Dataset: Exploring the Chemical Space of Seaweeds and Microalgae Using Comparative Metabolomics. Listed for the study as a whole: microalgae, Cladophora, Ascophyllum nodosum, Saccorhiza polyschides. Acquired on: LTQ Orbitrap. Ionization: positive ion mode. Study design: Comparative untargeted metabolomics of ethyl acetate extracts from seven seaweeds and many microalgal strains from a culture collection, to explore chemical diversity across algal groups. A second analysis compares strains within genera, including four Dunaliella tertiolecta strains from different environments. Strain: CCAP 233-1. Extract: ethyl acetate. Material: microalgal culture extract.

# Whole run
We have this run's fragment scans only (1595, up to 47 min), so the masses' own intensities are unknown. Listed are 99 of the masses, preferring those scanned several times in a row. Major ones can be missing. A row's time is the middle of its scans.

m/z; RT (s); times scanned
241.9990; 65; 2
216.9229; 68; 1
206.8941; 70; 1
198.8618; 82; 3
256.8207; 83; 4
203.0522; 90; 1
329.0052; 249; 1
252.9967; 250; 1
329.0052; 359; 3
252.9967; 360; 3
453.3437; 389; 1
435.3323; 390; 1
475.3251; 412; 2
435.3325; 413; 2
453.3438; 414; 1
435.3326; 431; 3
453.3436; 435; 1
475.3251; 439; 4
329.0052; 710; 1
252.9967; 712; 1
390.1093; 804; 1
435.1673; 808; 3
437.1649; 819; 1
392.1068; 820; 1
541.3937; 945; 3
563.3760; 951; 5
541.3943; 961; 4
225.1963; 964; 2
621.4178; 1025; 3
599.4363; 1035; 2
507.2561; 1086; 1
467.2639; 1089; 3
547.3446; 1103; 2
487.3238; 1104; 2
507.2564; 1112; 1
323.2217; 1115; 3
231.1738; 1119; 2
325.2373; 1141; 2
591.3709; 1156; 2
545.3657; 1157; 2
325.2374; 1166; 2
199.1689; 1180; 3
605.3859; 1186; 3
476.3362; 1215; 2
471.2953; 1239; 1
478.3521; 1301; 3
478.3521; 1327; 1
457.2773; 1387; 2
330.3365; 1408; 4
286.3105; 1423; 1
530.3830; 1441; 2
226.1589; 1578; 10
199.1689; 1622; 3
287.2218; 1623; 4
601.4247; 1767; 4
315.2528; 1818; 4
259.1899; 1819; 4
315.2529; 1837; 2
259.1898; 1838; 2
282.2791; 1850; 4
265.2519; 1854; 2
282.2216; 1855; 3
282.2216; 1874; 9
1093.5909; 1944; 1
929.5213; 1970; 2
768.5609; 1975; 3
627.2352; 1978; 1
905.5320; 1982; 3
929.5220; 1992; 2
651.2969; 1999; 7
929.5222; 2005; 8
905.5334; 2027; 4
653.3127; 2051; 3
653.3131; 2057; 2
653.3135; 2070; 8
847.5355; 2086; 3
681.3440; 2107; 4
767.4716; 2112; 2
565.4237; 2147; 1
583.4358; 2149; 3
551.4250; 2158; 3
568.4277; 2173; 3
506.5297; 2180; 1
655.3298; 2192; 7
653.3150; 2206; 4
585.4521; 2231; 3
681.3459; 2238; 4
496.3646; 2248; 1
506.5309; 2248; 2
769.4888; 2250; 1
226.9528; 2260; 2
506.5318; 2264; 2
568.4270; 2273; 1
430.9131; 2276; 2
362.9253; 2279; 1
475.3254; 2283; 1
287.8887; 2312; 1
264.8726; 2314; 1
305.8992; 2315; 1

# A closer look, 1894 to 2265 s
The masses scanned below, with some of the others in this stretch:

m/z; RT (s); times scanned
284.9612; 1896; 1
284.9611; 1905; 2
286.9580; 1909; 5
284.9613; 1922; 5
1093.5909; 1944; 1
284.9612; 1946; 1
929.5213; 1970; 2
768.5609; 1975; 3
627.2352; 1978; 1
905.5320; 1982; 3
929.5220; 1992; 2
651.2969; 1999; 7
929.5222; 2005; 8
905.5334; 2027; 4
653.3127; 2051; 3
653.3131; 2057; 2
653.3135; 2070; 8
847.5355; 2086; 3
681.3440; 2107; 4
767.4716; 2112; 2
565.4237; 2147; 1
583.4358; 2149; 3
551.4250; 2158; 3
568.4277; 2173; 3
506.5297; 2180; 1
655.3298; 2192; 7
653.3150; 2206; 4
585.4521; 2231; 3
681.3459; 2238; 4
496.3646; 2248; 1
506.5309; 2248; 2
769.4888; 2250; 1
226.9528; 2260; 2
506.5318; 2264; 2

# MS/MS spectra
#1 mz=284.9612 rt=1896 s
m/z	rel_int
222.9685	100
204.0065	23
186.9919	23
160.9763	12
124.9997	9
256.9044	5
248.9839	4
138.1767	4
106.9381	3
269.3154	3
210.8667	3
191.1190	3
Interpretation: [M+H]+ of Tris(2-chloroethyl) phosphate (C6H12Cl3O4P); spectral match. O=P(OCCCl)(OCCCl)OCCCl. Class: Organic acids and derivatives / Organic phosphoric acids and derivatives.
Peak formulas, by exact mass:
- 248.9839 = C6H12Cl2O4P+ (loss of HCl)

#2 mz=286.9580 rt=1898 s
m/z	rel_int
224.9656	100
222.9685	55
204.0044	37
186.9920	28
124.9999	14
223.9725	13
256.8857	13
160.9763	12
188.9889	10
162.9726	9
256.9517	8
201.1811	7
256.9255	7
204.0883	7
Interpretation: Tentative composition C6H13Cl3O4P+. The selected precursor is its M+2 isotope peak.

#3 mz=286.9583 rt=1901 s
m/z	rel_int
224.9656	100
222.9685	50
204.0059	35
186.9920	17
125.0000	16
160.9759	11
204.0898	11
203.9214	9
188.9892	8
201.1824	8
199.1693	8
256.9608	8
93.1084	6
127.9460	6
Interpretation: Likely inorganic or metal-containing ion.

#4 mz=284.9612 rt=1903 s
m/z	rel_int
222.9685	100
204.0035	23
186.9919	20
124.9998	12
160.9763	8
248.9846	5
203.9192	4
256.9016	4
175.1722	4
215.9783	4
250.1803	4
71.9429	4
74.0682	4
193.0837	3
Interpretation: [M+H]+ of C6H12Cl3O4P; best candidate, uncertain: Tris(2-chloroethyl) phosphate, O=P(OCCCl)(OCCCl)OCCCl. This scan alone may not settle the call.
Peak formulas, by exact mass:
- 248.9846 = C6H12Cl2O4P+ (loss of HCl)
Possible structures for C6H12Cl3O4P [M+H]+ (probability):
- Tris(2-chloroethyl) phosphate, O=P(OCCCl)(OCCCl)OCCCl: 0.55
- something else: 0.45

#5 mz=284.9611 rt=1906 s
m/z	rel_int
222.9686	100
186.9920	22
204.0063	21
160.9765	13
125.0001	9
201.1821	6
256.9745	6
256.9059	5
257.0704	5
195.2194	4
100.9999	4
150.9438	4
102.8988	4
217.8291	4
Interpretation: [M+H]+ of C6H12Cl3O4P; best candidate, uncertain: Tris(2-chloroethyl) phosphate, O=P(OCCCl)(OCCCl)OCCCl. This scan alone may not settle the call.
Peak formulas, by exact mass:
- 100.9999 = H6O4P+
Possible structures for C6H12Cl3O4P [M+H]+ (probability):
- Tris(2-chloroethyl) phosphate, O=P(OCCCl)(OCCCl)OCCCl: 0.56
- something else: 0.44

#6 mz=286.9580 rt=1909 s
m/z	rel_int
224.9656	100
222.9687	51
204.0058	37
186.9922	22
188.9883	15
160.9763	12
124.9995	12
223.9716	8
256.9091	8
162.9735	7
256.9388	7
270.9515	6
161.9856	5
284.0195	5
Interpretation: Likely inorganic or metal-containing ion.

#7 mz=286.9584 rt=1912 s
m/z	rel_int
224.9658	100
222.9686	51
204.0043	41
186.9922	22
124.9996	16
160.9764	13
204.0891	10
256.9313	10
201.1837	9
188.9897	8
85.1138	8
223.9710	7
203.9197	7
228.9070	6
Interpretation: Tentative composition C6H13Cl3O4P+. The selected precursor is its M+2 isotope peak.

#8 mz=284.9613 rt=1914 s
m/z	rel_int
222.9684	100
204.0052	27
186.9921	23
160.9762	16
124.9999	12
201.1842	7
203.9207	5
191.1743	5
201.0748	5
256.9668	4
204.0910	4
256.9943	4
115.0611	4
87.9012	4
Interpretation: [M+H]+ of C6H12Cl3O4P; best candidate, uncertain: Tris(2-chloroethyl) phosphate, O=P(OCCCl)(OCCCl)OCCCl. Likely class: Organic phosphoric acids and derivatives.
Peak formulas, by exact mass:
- 256.9668 = C5H13Cl3O3P+ (loss of CO)
Possible structures for C6H12Cl3O4P [M+H]+ (probability):
- Tris(2-chloroethyl) phosphate, O=P(OCCCl)(OCCCl)OCCCl: 0.61
- something else: 0.39

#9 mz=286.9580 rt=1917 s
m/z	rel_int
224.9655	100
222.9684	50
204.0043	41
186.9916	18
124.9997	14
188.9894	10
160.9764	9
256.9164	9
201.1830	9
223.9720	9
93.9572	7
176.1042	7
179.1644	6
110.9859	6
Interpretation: Likely inorganic or metal-containing ion.

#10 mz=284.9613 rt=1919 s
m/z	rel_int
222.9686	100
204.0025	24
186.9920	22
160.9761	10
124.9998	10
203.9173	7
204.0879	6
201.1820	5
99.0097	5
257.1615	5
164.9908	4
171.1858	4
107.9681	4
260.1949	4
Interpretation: [M+H]+ of C6H12Cl3O4P; best candidate, uncertain: Tris(2-chloroethyl) phosphate, O=P(OCCCl)(OCCCl)OCCCl.
Possible structures for C6H12Cl3O4P [M+H]+ (probability):
- Tris(2-chloroethyl) phosphate, O=P(OCCCl)(OCCCl)OCCCl: 0.61
- something else: 0.39

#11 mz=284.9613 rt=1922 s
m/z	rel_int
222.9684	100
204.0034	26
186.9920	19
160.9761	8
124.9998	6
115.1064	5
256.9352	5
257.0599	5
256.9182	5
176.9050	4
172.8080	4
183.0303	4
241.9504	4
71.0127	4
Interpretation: [M+H]+ of C6H12Cl3O4P; best candidate, uncertain: Tris(2-chloroethyl) phosphate, O=P(OCCCl)(OCCCl)OCCCl. This scan alone may not settle the call.
Possible structures for C6H12Cl3O4P [M+H]+ (probability):
- Tris(2-chloroethyl) phosphate, O=P(OCCCl)(OCCCl)OCCCl: 0.57
- something else: 0.43

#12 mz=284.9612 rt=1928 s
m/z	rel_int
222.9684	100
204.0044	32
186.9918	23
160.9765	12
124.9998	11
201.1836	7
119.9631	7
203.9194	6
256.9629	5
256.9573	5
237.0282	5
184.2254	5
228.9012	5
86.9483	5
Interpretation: [M+H]+ of C6H12Cl3O4P; best candidate, uncertain: Tris(2-chloroethyl) phosphate, O=P(OCCCl)(OCCCl)OCCCl. This scan alone may not settle the call.
Possible structures for C6H12Cl3O4P [M+H]+ (probability):
- Tris(2-chloroethyl) phosphate, O=P(OCCCl)(OCCCl)OCCCl: 0.57
- something else: 0.43

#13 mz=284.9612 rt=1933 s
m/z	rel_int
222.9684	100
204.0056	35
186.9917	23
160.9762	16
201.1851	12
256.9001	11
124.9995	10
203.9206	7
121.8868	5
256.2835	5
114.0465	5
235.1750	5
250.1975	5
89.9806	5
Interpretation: Likely Tris(2-chloroethyl) phosphate, O=P(OCCCl)(OCCCl)OCCCl (C6H12Cl3O4P, [M+H]+). Likely class: Organic phosphoric acids and derivatives. This scan alone may not settle the call.
Possible structures for C6H12Cl3O4P [M+H]+ (probability):
- Tris(2-chloroethyl) phosphate, O=P(OCCCl)(OCCCl)OCCCl: 0.78
- something else: 0.22

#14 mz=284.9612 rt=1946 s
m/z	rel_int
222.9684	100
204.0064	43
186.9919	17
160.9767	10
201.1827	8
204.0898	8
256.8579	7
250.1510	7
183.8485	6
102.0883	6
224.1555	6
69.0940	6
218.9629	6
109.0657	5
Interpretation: Likely Tris(2-chloroethyl) phosphate, O=P(OCCCl)(OCCCl)OCCCl (C6H12Cl3O4P, [M+H]+). Likely class: Organic phosphoric acids and derivatives.
Possible structures for C6H12Cl3O4P [M+H]+ (probability):
- Tris(2-chloroethyl) phosphate, O=P(OCCCl)(OCCCl)OCCCl: 0.84
- something else: 0.16

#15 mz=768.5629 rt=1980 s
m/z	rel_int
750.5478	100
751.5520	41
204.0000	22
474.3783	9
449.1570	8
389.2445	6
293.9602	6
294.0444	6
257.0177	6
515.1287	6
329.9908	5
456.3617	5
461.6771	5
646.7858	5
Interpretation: Tentative composition C43H78NO10+.

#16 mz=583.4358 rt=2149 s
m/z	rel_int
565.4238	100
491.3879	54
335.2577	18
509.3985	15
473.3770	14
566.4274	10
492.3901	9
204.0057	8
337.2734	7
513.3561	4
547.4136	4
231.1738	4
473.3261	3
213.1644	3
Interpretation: Level 4: C37H59O5+.
Peak formulas, by exact mass:
- 335.2577 = C21H35O3+
- 337.2734 = C21H37O3+
- 473.3770 = C34H49O+
- 491.3879 = C34H51O2+ (loss of C3H8O3)
- 509.3985 = C34H53O3+ (loss of C3H6O2)
- 513.3561 = C32H49O5+ (loss of C5H10)
- 565.4238 = C37H57O4+ (loss of H2O)

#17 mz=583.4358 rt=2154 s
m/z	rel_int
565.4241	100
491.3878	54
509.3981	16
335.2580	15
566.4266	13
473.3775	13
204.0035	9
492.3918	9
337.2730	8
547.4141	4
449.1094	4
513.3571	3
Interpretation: The ion is best explained as C37H59O5+.
Peak formulas, by exact mass:
- 335.2580 = C21H35O3+
- 337.2730 = C21H37O3+
- 473.3775 = C34H49O+
- 491.3878 = C34H51O2+ (loss of C3H8O3)
- 509.3981 = C34H53O3+ (loss of C3H6O2)
- 547.4141 = C37H55O3+ (loss of 2 H2O)
- 565.4241 = C37H57O4+ (loss of H2O)

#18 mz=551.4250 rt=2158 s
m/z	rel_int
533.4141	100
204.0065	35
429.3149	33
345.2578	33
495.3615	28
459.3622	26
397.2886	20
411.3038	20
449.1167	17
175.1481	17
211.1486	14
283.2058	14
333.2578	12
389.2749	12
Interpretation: Ion C40H55O+, likely [M+H]+ of C40H54O; structure open. Likely class: Prenol lipids.
Peak formulas, by exact mass:
- 175.1481 = C13H19+
- 211.1486 = C16H19+
- 283.2058 = C20H27O+
- 333.2578 = C25H33+
- 345.2578 = C26H33+
- 397.2886 = C30H37+
- 411.3038 = C31H39+
- 429.3149 = C31H41O+
- 459.3622 = C33H47O+ (loss of C7H8)
- 495.3615 = C36H47O+ (loss of C4H8)
- 533.4141 = C40H53+ (loss of H2O)

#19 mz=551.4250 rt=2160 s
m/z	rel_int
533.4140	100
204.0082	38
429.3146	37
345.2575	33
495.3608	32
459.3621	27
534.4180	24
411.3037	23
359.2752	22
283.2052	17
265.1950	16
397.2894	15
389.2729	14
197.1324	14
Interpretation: Tentative composition C40H55O+. Likely class: Prenol lipids.
Peak formulas, by exact mass:
- 197.1324 = C15H17+
- 265.1950 = C20H25+
- 283.2052 = C20H27O+
- 345.2575 = C26H33+
- 397.2894 = C30H37+
- 411.3037 = C31H39+
- 429.3146 = C31H41O+
- 459.3621 = C33H47O+ (loss of C7H8)
- 495.3608 = C36H47O+ (loss of C4H8)
- 533.4140 = C40H53+ (loss of H2O)
Possible structures for C40H56O2 [M+H-H2O]+ (probability):
- Lutein, CC(C=CC=C(C)C=CC1=C(C)CC(O)CC1(C)C)=CC=CC=C(C)C=CC=C(C)C=CC1C(C)=CC(O)CC1(C)C: 0.25
- something else: 0.75

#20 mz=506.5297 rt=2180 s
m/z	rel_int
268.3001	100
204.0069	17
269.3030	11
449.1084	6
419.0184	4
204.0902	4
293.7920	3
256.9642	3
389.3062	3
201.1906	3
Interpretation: Ion C34H68NO+, likely [M+H]+ of C34H67NO; structure open. Likely class: Fatty Acyls.
Peak formulas, by exact mass:
- 268.3001 = C18H38N+
Possible structures for C34H67NO [M+H]+ (probability):
- N-[(Z)-octadec-9-enyl]hexadecanamide, CCCCCCCCC=CCCCCCCCCNC(=O)CCCCCCCCCCCCCCC: 0.38
- something else: 0.62

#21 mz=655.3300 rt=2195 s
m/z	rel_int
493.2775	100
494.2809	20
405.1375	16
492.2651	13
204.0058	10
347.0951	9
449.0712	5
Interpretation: Tentative composition C31H52NaO13+.
Peak formulas, by exact mass:
- 347.0951 = C12H20NaO10+
- 405.1375 = C15H26NaO11+
- 493.2775 = C25H42NaO8+

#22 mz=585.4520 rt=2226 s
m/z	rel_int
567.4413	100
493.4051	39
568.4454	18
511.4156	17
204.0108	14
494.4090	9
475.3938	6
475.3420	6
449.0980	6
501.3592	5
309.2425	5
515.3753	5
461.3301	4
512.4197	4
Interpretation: Tentative composition C37H61O5+.
Peak formulas, by exact mass:
- 309.2425 = C19H33O3+
- 475.3420 = C29H47O5+
- 475.3938 = C34H51O+
- 493.4051 = C34H53O2+ (loss of C3H8O3)
- 511.4156 = C34H55O3+ (loss of C3H6O2)
- 567.4413 = C37H59O4+ (loss of H2O)

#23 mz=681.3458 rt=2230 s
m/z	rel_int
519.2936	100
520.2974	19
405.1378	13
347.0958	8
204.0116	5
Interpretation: Tentative composition C33H54NaO13+.
Peak formulas, by exact mass:
- 347.0958 = C12H20NaO10+
- 405.1378 = C15H26NaO11+
- 519.2936 = C27H44NaO8+

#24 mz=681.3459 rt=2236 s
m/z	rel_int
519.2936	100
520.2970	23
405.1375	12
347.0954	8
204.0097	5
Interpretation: Tentative composition C33H54NaO13+.
Peak formulas, by exact mass:
- 347.0954 = C12H20NaO10+
- 405.1375 = C15H26NaO11+
- 519.2936 = C27H44NaO8+

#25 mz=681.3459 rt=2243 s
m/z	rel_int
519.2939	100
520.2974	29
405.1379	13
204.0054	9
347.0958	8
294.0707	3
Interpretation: Tentative composition C33H54NaO13+.
Peak formulas, by exact mass:
- 347.0958 = C12H20NaO10+
- 405.1379 = C15H26NaO11+
- 519.2939 = C27H44NaO8+

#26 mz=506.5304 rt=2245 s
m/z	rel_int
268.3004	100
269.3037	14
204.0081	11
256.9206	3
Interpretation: Tentative composition C34H68NO+. This spectrum alone may not be enough to confirm it.
Peak formulas, by exact mass:
- 268.3004 = C18H38N+
Possible structures for C34H67NO [M+H]+ (probability):
- N-[(Z)-octadec-9-enyl]hexadecanamide, CCCCCCCCC=CCCCCCCCCNC(=O)CCCCCCCCCCCCCCC: 0.27
- something else: 0.73

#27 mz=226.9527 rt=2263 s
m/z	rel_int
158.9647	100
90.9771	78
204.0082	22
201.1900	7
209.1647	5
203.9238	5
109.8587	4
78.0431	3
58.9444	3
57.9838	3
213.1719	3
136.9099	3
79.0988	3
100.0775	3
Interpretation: Likely salt cluster ion.

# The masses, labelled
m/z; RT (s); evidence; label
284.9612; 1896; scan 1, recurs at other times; putatively Tris(2-chloroethyl) phosphate, C6H12Cl3O4P [M+H]+, usually a lab contaminant (perhaps background, or a peak's tail)
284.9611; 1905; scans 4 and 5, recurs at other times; tentatively Tris(2-chloroethyl) phosphate, C6H12Cl3O4P [M+H]+, usually a lab contaminant (perhaps background, or a peak's tail)
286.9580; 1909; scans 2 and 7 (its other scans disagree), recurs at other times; perhaps an isotope peak of C6H13Cl3O4P+ (perhaps background, or a peak's tail)
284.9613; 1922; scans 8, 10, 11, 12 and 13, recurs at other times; likely Tris(2-chloroethyl) phosphate, C6H12Cl3O4P [M+H]+, usually a lab contaminant (perhaps background, or a peak's tail)
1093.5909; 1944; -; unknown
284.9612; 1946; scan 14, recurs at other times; likely Tris(2-chloroethyl) phosphate, C6H12Cl3O4P [M+H]+, usually a lab contaminant (perhaps background, or a peak's tail)
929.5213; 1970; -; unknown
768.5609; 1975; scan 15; tentatively C43H78NO10+
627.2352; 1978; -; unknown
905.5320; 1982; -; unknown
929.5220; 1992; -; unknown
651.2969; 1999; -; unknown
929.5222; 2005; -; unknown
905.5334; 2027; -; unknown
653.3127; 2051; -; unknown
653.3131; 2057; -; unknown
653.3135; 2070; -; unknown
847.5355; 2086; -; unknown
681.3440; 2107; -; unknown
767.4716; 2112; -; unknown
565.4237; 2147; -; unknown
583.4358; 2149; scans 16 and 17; C37H59O5+
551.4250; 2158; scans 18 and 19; probably C40H54O [M+H]+
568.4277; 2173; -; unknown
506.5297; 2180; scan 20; probably C34H67NO [M+H]+
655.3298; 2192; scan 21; tentatively C31H52NaO13+
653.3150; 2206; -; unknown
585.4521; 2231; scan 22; tentatively C37H61O5+
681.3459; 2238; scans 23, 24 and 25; tentatively C33H54NaO13+
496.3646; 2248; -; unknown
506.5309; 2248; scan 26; tentatively C34H68NO+
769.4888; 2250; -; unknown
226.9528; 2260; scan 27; probably a salt cluster ion
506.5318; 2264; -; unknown